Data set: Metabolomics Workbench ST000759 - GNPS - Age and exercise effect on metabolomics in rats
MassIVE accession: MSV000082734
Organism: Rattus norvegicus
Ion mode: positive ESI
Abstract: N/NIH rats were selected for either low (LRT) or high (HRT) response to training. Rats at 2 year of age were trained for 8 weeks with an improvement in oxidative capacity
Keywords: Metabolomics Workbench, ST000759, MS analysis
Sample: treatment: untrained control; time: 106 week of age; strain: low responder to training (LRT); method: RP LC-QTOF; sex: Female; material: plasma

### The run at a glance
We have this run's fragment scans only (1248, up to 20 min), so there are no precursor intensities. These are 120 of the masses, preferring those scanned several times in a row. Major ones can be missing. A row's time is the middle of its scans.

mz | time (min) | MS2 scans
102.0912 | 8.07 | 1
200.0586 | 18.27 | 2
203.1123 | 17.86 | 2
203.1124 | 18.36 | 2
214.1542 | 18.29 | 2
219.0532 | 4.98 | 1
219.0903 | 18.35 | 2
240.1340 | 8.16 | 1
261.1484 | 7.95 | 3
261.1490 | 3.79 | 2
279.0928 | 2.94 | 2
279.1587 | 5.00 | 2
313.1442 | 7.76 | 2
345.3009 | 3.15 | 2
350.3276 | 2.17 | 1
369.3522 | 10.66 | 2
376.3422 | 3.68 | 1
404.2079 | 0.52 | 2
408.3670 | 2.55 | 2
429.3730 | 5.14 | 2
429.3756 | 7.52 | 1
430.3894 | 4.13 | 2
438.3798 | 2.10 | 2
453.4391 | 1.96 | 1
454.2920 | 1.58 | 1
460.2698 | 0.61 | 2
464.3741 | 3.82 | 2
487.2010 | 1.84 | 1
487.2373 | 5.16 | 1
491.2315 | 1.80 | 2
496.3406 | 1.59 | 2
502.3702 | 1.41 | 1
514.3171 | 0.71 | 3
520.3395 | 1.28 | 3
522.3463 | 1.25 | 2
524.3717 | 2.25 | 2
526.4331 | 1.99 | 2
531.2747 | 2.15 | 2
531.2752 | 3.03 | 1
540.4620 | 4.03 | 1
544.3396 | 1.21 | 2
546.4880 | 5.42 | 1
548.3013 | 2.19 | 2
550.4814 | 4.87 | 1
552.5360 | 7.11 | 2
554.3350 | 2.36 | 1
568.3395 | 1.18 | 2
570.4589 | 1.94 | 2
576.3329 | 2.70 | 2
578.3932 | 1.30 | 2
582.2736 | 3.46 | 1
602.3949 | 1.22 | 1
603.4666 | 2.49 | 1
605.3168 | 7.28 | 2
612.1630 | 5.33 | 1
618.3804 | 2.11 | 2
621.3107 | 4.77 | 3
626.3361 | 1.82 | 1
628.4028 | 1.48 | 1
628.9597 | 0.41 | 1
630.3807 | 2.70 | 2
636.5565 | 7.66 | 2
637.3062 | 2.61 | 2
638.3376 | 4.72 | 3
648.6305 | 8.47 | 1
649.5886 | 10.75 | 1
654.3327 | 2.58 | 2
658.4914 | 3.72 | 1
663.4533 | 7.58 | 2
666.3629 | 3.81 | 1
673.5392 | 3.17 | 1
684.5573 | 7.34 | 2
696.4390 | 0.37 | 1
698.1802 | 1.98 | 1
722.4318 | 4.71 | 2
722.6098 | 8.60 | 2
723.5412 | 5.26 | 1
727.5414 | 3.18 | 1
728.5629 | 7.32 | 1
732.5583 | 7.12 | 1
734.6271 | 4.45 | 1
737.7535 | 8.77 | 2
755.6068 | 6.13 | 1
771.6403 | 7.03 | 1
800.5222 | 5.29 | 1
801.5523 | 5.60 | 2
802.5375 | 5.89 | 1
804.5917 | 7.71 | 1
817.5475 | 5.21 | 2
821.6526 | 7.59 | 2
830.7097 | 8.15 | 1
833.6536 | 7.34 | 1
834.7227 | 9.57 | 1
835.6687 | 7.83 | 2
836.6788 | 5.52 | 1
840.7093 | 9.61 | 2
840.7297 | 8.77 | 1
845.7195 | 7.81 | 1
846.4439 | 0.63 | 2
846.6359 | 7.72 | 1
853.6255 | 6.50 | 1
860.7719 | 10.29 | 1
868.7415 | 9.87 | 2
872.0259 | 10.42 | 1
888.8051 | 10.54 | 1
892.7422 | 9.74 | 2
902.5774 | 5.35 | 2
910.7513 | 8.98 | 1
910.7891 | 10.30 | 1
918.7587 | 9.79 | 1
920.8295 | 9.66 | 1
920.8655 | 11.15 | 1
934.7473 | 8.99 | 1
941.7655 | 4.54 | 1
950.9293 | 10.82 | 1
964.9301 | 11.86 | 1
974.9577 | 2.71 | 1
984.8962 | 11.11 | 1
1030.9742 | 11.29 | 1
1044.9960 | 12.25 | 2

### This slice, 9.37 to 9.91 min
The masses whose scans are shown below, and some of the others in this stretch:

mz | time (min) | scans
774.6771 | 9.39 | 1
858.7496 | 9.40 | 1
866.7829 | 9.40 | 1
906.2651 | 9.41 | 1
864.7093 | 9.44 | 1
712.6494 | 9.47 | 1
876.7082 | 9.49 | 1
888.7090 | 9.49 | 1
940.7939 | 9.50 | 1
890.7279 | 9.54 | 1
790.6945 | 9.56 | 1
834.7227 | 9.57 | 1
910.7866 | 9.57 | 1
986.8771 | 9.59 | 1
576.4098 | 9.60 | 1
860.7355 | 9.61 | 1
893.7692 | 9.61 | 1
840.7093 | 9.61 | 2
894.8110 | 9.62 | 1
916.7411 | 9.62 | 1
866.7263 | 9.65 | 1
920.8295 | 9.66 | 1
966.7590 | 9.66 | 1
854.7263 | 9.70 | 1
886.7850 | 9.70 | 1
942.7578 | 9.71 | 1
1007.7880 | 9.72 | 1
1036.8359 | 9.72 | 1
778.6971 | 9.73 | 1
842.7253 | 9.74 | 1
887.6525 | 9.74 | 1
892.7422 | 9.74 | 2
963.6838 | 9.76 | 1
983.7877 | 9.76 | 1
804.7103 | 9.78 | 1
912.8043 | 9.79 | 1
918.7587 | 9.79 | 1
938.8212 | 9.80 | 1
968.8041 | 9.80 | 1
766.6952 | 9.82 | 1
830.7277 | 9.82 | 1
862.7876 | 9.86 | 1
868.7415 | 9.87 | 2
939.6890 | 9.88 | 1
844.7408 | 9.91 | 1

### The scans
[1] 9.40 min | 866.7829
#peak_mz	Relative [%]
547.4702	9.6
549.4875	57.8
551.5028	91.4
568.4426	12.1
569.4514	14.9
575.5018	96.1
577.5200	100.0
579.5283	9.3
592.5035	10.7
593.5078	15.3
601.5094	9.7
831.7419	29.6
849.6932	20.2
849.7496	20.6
Likely formula C53H100O7 ([M+NH4]+, ion C53H104NO7+). Confidence 0.95. Class: Glycerolipids.
Fragment ions: 549.4875 C35H65O4+ | 551.5028 C35H67O4+ | 577.5200 C37H69O4+ | 592.5035 C37H68O5+• | 831.7419 C53H99O6+ loss of H2O + NH3 | 849.7496 C53H101O7+ loss of NH3

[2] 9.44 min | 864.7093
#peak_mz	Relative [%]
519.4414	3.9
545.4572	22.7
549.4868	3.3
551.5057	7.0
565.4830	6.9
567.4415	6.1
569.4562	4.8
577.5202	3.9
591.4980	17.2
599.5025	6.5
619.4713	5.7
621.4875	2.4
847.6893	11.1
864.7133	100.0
Lipid: TG 52:8 (C55H90O6, [M+NH4]+).
Fragment ions: 519.4414 C33H59O4+ | 545.4572 C35H61O4+ | 549.4868 C35H65O4+ | 551.5057 C35H67O4+ | 565.4830 C35H65O5+ | 567.4415 C37H59O4+ | 569.4562 C37H61O4+ | 577.5202 C37H69O4+ | 591.4980 C37H67O5+ | 599.5025 C39H67O4+ | 619.4713 C41H63O4+ | 621.4875 C41H65O4+ | 864.7133 C55H94NO6+ (precursor)

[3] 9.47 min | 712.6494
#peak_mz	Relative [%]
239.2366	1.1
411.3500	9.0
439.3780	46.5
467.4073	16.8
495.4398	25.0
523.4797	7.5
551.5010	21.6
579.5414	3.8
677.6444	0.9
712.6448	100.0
Lipid: TG 40:0 (C43H82O6, [M+NH4]+).
Fragment ions: 411.3500 C25H47O4+ | 439.3780 C27H51O4+ | 467.4073 C29H55O4+ | 495.4398 C31H59O4+ | 551.5010 C35H67O4+ | 712.6448 C43H86NO6+ (precursor)

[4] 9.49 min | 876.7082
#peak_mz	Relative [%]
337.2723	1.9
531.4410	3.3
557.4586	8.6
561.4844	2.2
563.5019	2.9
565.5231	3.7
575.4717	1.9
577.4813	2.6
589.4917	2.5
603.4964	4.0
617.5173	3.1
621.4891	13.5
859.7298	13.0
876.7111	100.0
Composition C56H94NO6+; not identified further. Confidence 0.93.
Fragment ions: 337.2723 C21H37O3+ | 531.4410 C34H59O4+ | 557.4586 C36H61O4+ | 561.4844 C36H65O4+ | 563.5019 C36H67O4+ | 575.4717 C39H61NO2+• | 577.4813 C36H65O5+ | 603.4964 C38H67O5+ | 621.4891 C41H65O4+ | 876.7111 C56H94NO6+ (precursor)

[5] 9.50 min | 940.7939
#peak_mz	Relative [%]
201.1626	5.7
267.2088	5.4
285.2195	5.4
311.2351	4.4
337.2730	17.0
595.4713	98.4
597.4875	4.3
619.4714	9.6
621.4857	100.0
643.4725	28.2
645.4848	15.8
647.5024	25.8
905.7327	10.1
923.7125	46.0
Tentative composition C59H106NO7+. This scan alone may not settle the call.

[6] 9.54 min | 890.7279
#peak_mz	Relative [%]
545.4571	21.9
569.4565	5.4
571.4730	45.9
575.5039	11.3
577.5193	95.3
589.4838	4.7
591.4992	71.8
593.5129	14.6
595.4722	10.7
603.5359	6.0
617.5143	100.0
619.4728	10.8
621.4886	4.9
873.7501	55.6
Tentative composition C57H96NO6+.
Fragment ions: 545.4571 C35H61O4+ | 569.4565 C37H61O4+ | 571.4730 C37H63O4+ | 575.5039 C37H67O4+ | 577.5193 C37H69O4+ | 589.4838 C37H65O5+ | 591.4992 C37H67O5+ | 593.5129 C37H69O5+ | 595.4722 C39H63O4+ | 603.5359 C39H71O4+ | 617.5143 C39H69O5+ | 619.4728 C41H63O4+ | 621.4886 C41H65O4+

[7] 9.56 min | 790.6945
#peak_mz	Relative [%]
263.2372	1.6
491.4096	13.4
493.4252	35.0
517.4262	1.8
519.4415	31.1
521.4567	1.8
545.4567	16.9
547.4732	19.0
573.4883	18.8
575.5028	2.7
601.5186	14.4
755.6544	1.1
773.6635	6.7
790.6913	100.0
Lipid: TG 46:3 (C49H88O6, [M+NH4]+).
Fragment ions: 263.2372 C18H31O+ | 491.4096 C31H55O4+ | 493.4252 C31H57O4+ | 517.4262 C33H57O4+ | 519.4415 C33H59O4+ | 521.4567 C33H61O4+ | 545.4567 C35H61O4+ | 547.4732 C35H63O4+ | 573.4883 C37H65O4+ | 575.5028 C37H67O4+ | 601.5186 C39H69O4+ | 773.6635 C49H89O6+ loss of NH3 | 790.6913 C49H92NO6+ (precursor)

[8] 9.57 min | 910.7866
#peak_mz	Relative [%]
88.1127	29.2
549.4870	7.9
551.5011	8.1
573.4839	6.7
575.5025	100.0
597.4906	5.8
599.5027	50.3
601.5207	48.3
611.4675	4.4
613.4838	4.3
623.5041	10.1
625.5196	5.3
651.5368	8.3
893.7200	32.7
Tentative composition C58H104NO6+. This scan alone may not settle the call. Confidence 0.76.
Fragment ions: 549.4870 C35H65O4+ | 551.5011 C35H67O4+ | 575.5025 C37H67O4+ | 597.4906 C39H65O4+ | 599.5027 C39H67O4+ | 601.5207 C39H69O4+ | 611.4675 C39H63O5+ | 613.4838 C39H65O5+ | 623.5041 C41H67O4+ | 625.5196 C41H69O4+ | 651.5368 C43H71O4+

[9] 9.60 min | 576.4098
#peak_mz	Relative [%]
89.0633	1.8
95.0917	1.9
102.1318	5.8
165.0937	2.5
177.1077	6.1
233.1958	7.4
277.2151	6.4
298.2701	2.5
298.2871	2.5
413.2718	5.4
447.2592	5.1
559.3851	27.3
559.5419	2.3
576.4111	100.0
Tentative composition C30H58NO9+. This spectrum alone may not be enough to confirm it. Confidence 0.55.
Fragment ions: 277.2151 C18H29O2+ | 447.2592 C22H39O9+ | 559.3851 C30H55O9+ loss of NH3 | 576.4111 C30H58NO9+ (precursor)
Candidates for C30H54O9 [M+NH4]+, with the chance of each: 20% Anapoe-X-114, CC(C)(C)CC(C)(C)c1ccc(OCCOCCOCCOCCOCCOCCOCCOCCO)cc1 | 13% CCCCCCCCc1ccc(OCCOCCOCCOCCOCCOCCOCCOCCO)cc1 | 67% not listed

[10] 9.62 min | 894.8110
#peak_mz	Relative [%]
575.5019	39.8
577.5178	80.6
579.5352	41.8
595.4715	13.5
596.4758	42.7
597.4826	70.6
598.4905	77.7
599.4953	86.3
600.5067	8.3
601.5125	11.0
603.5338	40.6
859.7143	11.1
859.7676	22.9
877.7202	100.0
Composition C55H108NO7+; not identified further. This scan alone may not settle the call.

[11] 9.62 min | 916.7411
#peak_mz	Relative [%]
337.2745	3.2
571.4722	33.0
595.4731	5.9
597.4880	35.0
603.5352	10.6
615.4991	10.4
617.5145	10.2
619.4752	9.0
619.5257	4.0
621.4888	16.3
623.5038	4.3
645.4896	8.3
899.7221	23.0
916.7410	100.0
triacylglycerol; TG 56:10; C59H94O6; [M+NH4]+.
Fragment ions: 337.2745 C21H37O3+ | 571.4722 C37H63O4+ | 595.4731 C39H63O4+ | 597.4880 C39H65O4+ | 603.5352 C39H71O4+ | 615.4991 C39H67O5+ | 617.5145 C39H69O5+ | 619.4752 C41H63O4+ | 621.4888 C41H65O4+ | 623.5038 C41H67O4+ | 645.4896 C43H65O4+ | 916.7410 C59H98NO6+ (precursor)

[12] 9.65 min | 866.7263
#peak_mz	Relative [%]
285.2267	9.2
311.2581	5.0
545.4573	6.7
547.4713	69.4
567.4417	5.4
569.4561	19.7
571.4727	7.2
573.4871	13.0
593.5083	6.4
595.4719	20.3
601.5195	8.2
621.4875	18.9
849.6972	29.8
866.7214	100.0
Level 3: TG 52:7 | C55H92O6 | [M+NH4]+.
Fragment ions: 311.2581 C19H35O3+ | 545.4573 C35H61O4+ | 547.4713 C35H63O4+ | 567.4417 C37H59O4+ | 569.4561 C37H61O4+ | 571.4727 C37H63O4+ | 573.4871 C37H65O4+ | 595.4719 C39H63O4+ | 601.5195 C39H69O4+ | 621.4875 C41H65O4+ | 849.6972 C55H93O6+ loss of NH3 | 866.7214 C55H96NO6+ (precursor)

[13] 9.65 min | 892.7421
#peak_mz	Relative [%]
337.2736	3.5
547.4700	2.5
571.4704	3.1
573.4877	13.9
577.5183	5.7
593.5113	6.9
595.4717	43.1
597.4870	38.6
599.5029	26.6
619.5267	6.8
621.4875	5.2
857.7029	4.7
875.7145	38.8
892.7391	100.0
Lipid: TG 54:8 (C57H94O6, [M+NH4]+). Only the total of carbons and double bonds is known.
Fragment ions: 337.2736 C21H37O3+ | 547.4700 C35H63O4+ | 571.4704 C37H63O4+ | 573.4877 C37H65O4+ | 577.5183 C37H69O4+ | 593.5113 C37H69O5+ | 595.4717 C39H63O4+ | 597.4870 C39H65O4+ | 599.5029 C39H67O4+ | 619.5267 C39H71O5+ | 621.4875 C41H65O4+ | 857.7029 C57H93O5+ loss of H2O + NH3 | 875.7145 C57H95O6+ loss of NH3 | 892.7391 C57H98NO6+ (precursor)

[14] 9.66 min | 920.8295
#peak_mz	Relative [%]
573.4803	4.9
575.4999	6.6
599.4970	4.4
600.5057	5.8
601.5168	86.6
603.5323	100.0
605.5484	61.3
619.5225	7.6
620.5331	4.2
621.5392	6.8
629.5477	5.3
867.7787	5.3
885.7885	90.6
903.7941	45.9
Tentative composition C57H110NO7+.
Fragment ions: 603.5323 C39H71O4+ | 605.5484 C39H73O4+ | 867.7787 C57H103O5+ loss of 2 H2O + NH3 | 885.7885 C57H105O6+ loss of H2O + NH3

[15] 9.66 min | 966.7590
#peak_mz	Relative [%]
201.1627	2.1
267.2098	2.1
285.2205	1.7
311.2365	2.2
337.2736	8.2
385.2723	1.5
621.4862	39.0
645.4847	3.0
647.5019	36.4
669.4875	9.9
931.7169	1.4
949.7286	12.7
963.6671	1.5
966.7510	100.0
triacylglycerol; TG 60:13; C63H96O6; [M+NH4]+. Sum composition; the individual chains are not resolved.
Fragment ions: 201.1627 C15H21+ | 267.2098 C20H27+ | 285.2205 C20H29O+ | 311.2365 C22H31O+ | 337.2736 C21H37O3+ | 621.4862 C41H65O4+ | 645.4847 C43H65O4+ | 647.5019 C43H67O4+ | 669.4875 C45H65O4+ | 949.7286 C63H97O6+ loss of NH3 | 966.7510 C63H100NO6+ (precursor)

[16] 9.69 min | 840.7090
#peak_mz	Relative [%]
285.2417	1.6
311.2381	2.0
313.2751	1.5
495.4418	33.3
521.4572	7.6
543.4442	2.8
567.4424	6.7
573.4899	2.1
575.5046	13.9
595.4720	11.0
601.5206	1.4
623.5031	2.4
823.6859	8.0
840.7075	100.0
Level 3: TG 50:6 | C53H90O6 | [M+NH4]+.
Fragment ions: 285.2417 C17H33O3+ | 311.2381 C22H31O+ | 313.2751 C19H37O3+ | 495.4418 C31H59O4+ | 521.4572 C33H61O4+ | 543.4442 C35H59O4+ | 567.4424 C37H59O4+ | 573.4899 C37H65O4+ | 575.5046 C37H67O4+ | 595.4720 C39H63O4+ | 601.5206 C39H69O4+ | 623.5031 C41H67O4+ | 823.6859 C53H91O6+ loss of NH3 | 840.7075 C53H94NO6+ (precursor)

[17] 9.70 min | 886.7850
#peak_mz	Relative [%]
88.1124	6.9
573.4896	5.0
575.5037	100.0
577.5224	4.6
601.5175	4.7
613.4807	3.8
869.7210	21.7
Lipid: TG 53:4 (C56H100O6, [M+NH4]+).
Fragment ions: 88.1124 C5H14N+ | 573.4896 C37H65O4+ | 575.5037 C37H67O4+ | 577.5224 C37H69O4+ | 601.5175 C39H69O4+

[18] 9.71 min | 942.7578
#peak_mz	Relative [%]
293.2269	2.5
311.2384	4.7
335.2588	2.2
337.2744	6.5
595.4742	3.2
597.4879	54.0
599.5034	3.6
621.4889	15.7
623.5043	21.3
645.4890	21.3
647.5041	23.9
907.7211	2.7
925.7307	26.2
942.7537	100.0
triacylglycerol; TG 58:11; C61H96O6; [M+NH4]+. Sum composition; the individual chains are not resolved.
Fragment ions: 293.2269 C22H29+ | 311.2384 C22H31O+ | 335.2588 C21H35O3+ | 337.2744 C21H37O3+ | 595.4742 C39H63O4+ | 597.4879 C39H65O4+ | 599.5034 C39H67O4+ | 621.4889 C41H65O4+ | 623.5043 C41H67O4+ | 645.4890 C43H65O4+ | 647.5041 C43H67O4+ | 907.7211 C61H95O5+ loss of H2O + NH3 | 925.7307 C61H97O6+ loss of NH3 | 942.7537 C61H100NO6+ (precursor)

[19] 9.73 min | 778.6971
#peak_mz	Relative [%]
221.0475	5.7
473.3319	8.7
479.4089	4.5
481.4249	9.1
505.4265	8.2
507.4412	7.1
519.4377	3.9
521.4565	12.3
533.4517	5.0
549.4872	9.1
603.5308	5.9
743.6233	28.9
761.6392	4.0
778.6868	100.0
[M+NH4]+ of TG 45:2, C48H88O6 (rule-based lipid annotation). Only the total of carbons and double bonds is known.
Fragment ions: 479.4089 C30H55O4+ | 481.4249 C30H57O4+ | 505.4265 C32H57O4+ | 507.4412 C32H59O4+ | 519.4377 C33H59O4+ | 521.4565 C33H61O4+ | 549.4872 C35H65O4+ | 778.6868 C48H92NO6+ (precursor)

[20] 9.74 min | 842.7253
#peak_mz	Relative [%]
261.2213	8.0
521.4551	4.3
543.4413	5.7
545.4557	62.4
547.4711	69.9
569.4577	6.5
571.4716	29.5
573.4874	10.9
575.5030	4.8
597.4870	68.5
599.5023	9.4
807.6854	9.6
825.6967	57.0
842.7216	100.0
[M+NH4]+ of TG 50:5, C53H92O6 (rule-based lipid annotation).
Fragment ions: 261.2213 C18H29O+ | 521.4551 C33H61O4+ | 543.4413 C35H59O4+ | 545.4557 C35H61O4+ | 547.4711 C35H63O4+ | 569.4577 C37H61O4+ | 571.4716 C37H63O4+ | 573.4874 C37H65O4+ | 575.5030 C37H67O4+ | 597.4870 C39H65O4+ | 599.5023 C39H67O4+ | 807.6854 C53H91O5+ loss of H2O + NH3 | 825.6967 C53H93O6+ loss of NH3 | 842.7216 C53H96NO6+ (precursor)

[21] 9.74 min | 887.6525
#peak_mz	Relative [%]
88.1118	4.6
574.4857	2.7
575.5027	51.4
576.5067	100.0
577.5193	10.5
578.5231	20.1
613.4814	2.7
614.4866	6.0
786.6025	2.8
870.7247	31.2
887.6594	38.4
Tentative composition C55H92KO6+.
Fragment ions: 575.5027 C37H67O4+ | 576.5067 C39H69K+• | 577.5193 C37H69O4+ | 578.5231 C39H71K+• | 887.6594 C55H92KO6+ (precursor)

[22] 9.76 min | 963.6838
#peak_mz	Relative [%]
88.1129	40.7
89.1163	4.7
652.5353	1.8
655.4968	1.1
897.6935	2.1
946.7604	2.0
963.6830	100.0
Appears at about the same time as scan 18, and the two masses fit one molecule, C61H96O6, as [M+NH4]+ there and [M+K]+ here. That would make the ion C61H96KO6+.

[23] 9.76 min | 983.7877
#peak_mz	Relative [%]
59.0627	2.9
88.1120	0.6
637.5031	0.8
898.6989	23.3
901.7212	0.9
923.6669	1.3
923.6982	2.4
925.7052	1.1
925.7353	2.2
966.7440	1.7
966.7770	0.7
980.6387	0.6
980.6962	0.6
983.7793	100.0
Tentative composition C63H103N2O6+. Another ion of the same compound would help confirm this.

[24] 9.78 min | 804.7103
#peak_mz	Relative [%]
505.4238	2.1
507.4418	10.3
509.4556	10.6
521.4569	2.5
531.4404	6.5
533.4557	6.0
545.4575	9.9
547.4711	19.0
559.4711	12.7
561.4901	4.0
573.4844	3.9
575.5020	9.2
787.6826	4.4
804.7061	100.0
triacylglycerol; TG 47:3; C50H90O6; [M+NH4]+. Only the total of carbons and double bonds is known.
Fragment ions: 505.4238 C32H57O4+ | 507.4418 C32H59O4+ | 509.4556 C32H61O4+ | 521.4569 C33H61O4+ | 531.4404 C34H59O4+ | 533.4557 C34H61O4+ | 545.4575 C35H61O4+ | 547.4711 C35H63O4+ | 559.4711 C36H63O4+ | 561.4901 C36H65O4+ | 573.4844 C37H65O4+ | 575.5020 C37H67O4+ | 787.6826 C50H91O6+ loss of NH3 | 804.7061 C50H94NO6+ (precursor)

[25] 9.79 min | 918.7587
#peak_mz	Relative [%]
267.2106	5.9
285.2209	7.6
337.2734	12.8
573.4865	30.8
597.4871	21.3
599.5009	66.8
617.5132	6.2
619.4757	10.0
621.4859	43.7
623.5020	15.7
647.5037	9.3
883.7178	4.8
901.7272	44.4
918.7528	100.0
[M+NH4]+ of TG 56:9, C59H96O6 (rule-based lipid annotation). Sum composition; the individual chains are not resolved.
Fragment ions: 267.2106 C20H27+ | 285.2209 C20H29O+ | 337.2734 C21H37O3+ | 573.4865 C37H65O4+ | 597.4871 C39H65O4+ | 599.5009 C39H67O4+ | 617.5132 C39H69O5+ | 619.4757 C41H63O4+ | 621.4859 C41H65O4+ | 623.5020 C41H67O4+ | 647.5037 C43H67O4+ | 883.7178 C59H95O5+ loss of H2O + NH3 | 901.7272 C59H97O6+ loss of NH3 | 918.7528 C59H100NO6+ (precursor)

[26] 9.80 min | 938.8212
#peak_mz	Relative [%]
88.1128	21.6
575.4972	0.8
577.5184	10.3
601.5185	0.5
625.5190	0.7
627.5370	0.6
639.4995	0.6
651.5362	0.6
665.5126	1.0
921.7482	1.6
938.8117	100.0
Composition C60H108NO6+; not identified further. Confidence 0.96. Class: Glycerolipids. This scan alone may not settle the call.
Fragment ions: 577.5184 C37H69O4+ | 938.8117 C60H108NO6+ (precursor)

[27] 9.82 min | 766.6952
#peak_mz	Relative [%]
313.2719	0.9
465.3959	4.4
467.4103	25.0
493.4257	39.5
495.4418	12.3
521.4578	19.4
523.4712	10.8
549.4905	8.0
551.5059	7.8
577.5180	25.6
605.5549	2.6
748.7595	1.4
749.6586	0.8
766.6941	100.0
Lipid: TG 44:1 (C47H88O6, [M+NH4]+).
Fragment ions: 465.3959 C29H53O4+ | 467.4103 C29H55O4+ | 493.4257 C31H57O4+ | 495.4418 C31H59O4+ | 521.4578 C33H61O4+ | 523.4712 C33H63O4+ | 549.4905 C35H65O4+ | 551.5059 C35H67O4+ | 577.5180 C37H69O4+ | 605.5549 C39H73O4+ | 766.6941 C47H92NO6+ (precursor)

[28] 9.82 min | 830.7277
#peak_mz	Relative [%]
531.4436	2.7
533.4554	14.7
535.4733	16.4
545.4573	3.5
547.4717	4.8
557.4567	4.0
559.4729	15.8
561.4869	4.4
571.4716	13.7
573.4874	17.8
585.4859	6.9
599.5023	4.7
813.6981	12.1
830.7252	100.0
Lipid: TG 49:4 (C52H92O6, [M+NH4]+).
Fragment ions: 531.4436 C34H59O4+ | 533.4554 C34H61O4+ | 535.4733 C34H63O4+ | 545.4573 C35H61O4+ | 547.4717 C35H63O4+ | 557.4567 C36H61O4+ | 559.4729 C36H63O4+ | 561.4869 C36H65O4+ | 571.4716 C37H63O4+ | 573.4874 C37H65O4+ | 585.4859 C38H65O4+ | 599.5023 C39H67O4+ | 813.6981 C52H93O6+ loss of NH3 | 830.7252 C52H96NO6+ (precursor)

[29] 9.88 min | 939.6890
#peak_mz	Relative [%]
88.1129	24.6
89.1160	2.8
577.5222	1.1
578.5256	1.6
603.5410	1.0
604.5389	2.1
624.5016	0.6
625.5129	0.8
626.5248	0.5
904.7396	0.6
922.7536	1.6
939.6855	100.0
Tentative composition C59H96KO6+. Another ion of the same compound would help confirm this.

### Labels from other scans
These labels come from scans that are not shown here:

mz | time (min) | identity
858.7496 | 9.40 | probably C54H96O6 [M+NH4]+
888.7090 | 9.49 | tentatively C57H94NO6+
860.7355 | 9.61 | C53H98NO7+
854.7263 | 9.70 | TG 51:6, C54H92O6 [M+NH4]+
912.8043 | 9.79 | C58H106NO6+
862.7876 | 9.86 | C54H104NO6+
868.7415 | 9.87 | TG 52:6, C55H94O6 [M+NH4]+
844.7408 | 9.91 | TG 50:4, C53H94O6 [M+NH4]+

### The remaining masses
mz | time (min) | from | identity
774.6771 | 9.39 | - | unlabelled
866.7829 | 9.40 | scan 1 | probably C53H100O7 [M+NH4]+
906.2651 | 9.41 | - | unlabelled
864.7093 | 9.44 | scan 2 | TG 52:8, C55H90O6 [M+NH4]+
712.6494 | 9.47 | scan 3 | TG 40:0, C43H82O6 [M+NH4]+
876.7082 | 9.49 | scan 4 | C56H94NO6+
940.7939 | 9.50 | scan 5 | tentatively C59H106NO7+
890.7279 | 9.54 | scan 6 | tentatively C57H96NO6+
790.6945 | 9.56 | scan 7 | TG 46:3, C49H88O6 [M+NH4]+
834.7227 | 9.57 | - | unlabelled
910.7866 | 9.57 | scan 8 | tentatively C58H104NO6+
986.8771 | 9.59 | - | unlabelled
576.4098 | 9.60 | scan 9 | tentatively C30H58NO9+
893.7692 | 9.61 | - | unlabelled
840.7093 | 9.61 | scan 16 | TG 50:6, C53H90O6 [M+NH4]+
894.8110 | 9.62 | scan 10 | probably C55H108NO7+
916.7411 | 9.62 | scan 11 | TG 56:10, C59H94O6 [M+NH4]+
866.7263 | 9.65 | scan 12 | TG 52:7, C55H92O6 [M+NH4]+
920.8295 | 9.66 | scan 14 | tentatively C57H110NO7+
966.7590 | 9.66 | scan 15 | TG 60:13, C63H96O6 [M+NH4]+
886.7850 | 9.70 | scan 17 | TG 53:4, C56H100O6 [M+NH4]+
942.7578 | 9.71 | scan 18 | TG 58:11, C61H96O6 [M+NH4]+
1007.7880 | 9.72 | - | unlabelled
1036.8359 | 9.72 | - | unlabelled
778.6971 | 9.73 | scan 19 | TG 45:2, C48H88O6 [M+NH4]+
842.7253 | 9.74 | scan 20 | TG 50:5, C53H92O6 [M+NH4]+
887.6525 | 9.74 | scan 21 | tentatively C55H92KO6+
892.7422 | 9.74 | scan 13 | TG 54:8, C57H94O6 [M+NH4]+
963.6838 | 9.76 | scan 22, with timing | probably [M+K]+ of the molecule that gives 942.7578 (TG 58:11)
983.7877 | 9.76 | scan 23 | tentatively C63H103N2O6+
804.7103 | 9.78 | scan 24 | TG 47:3, C50H90O6 [M+NH4]+
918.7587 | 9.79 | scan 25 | TG 56:9, C59H96O6 [M+NH4]+
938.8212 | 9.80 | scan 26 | probably C60H108NO6+
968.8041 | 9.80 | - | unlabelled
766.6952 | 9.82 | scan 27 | TG 44:1, C47H88O6 [M+NH4]+
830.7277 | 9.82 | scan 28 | TG 49:4, C52H92O6 [M+NH4]+
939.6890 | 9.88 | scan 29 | tentatively C59H96KO6+

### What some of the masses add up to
- At 9.71 min, 2 masses probably come from one molecule, TG 58:11 (C61H96O6): 942.7578 [M+NH4]+ and 963.6838 [M+K]+.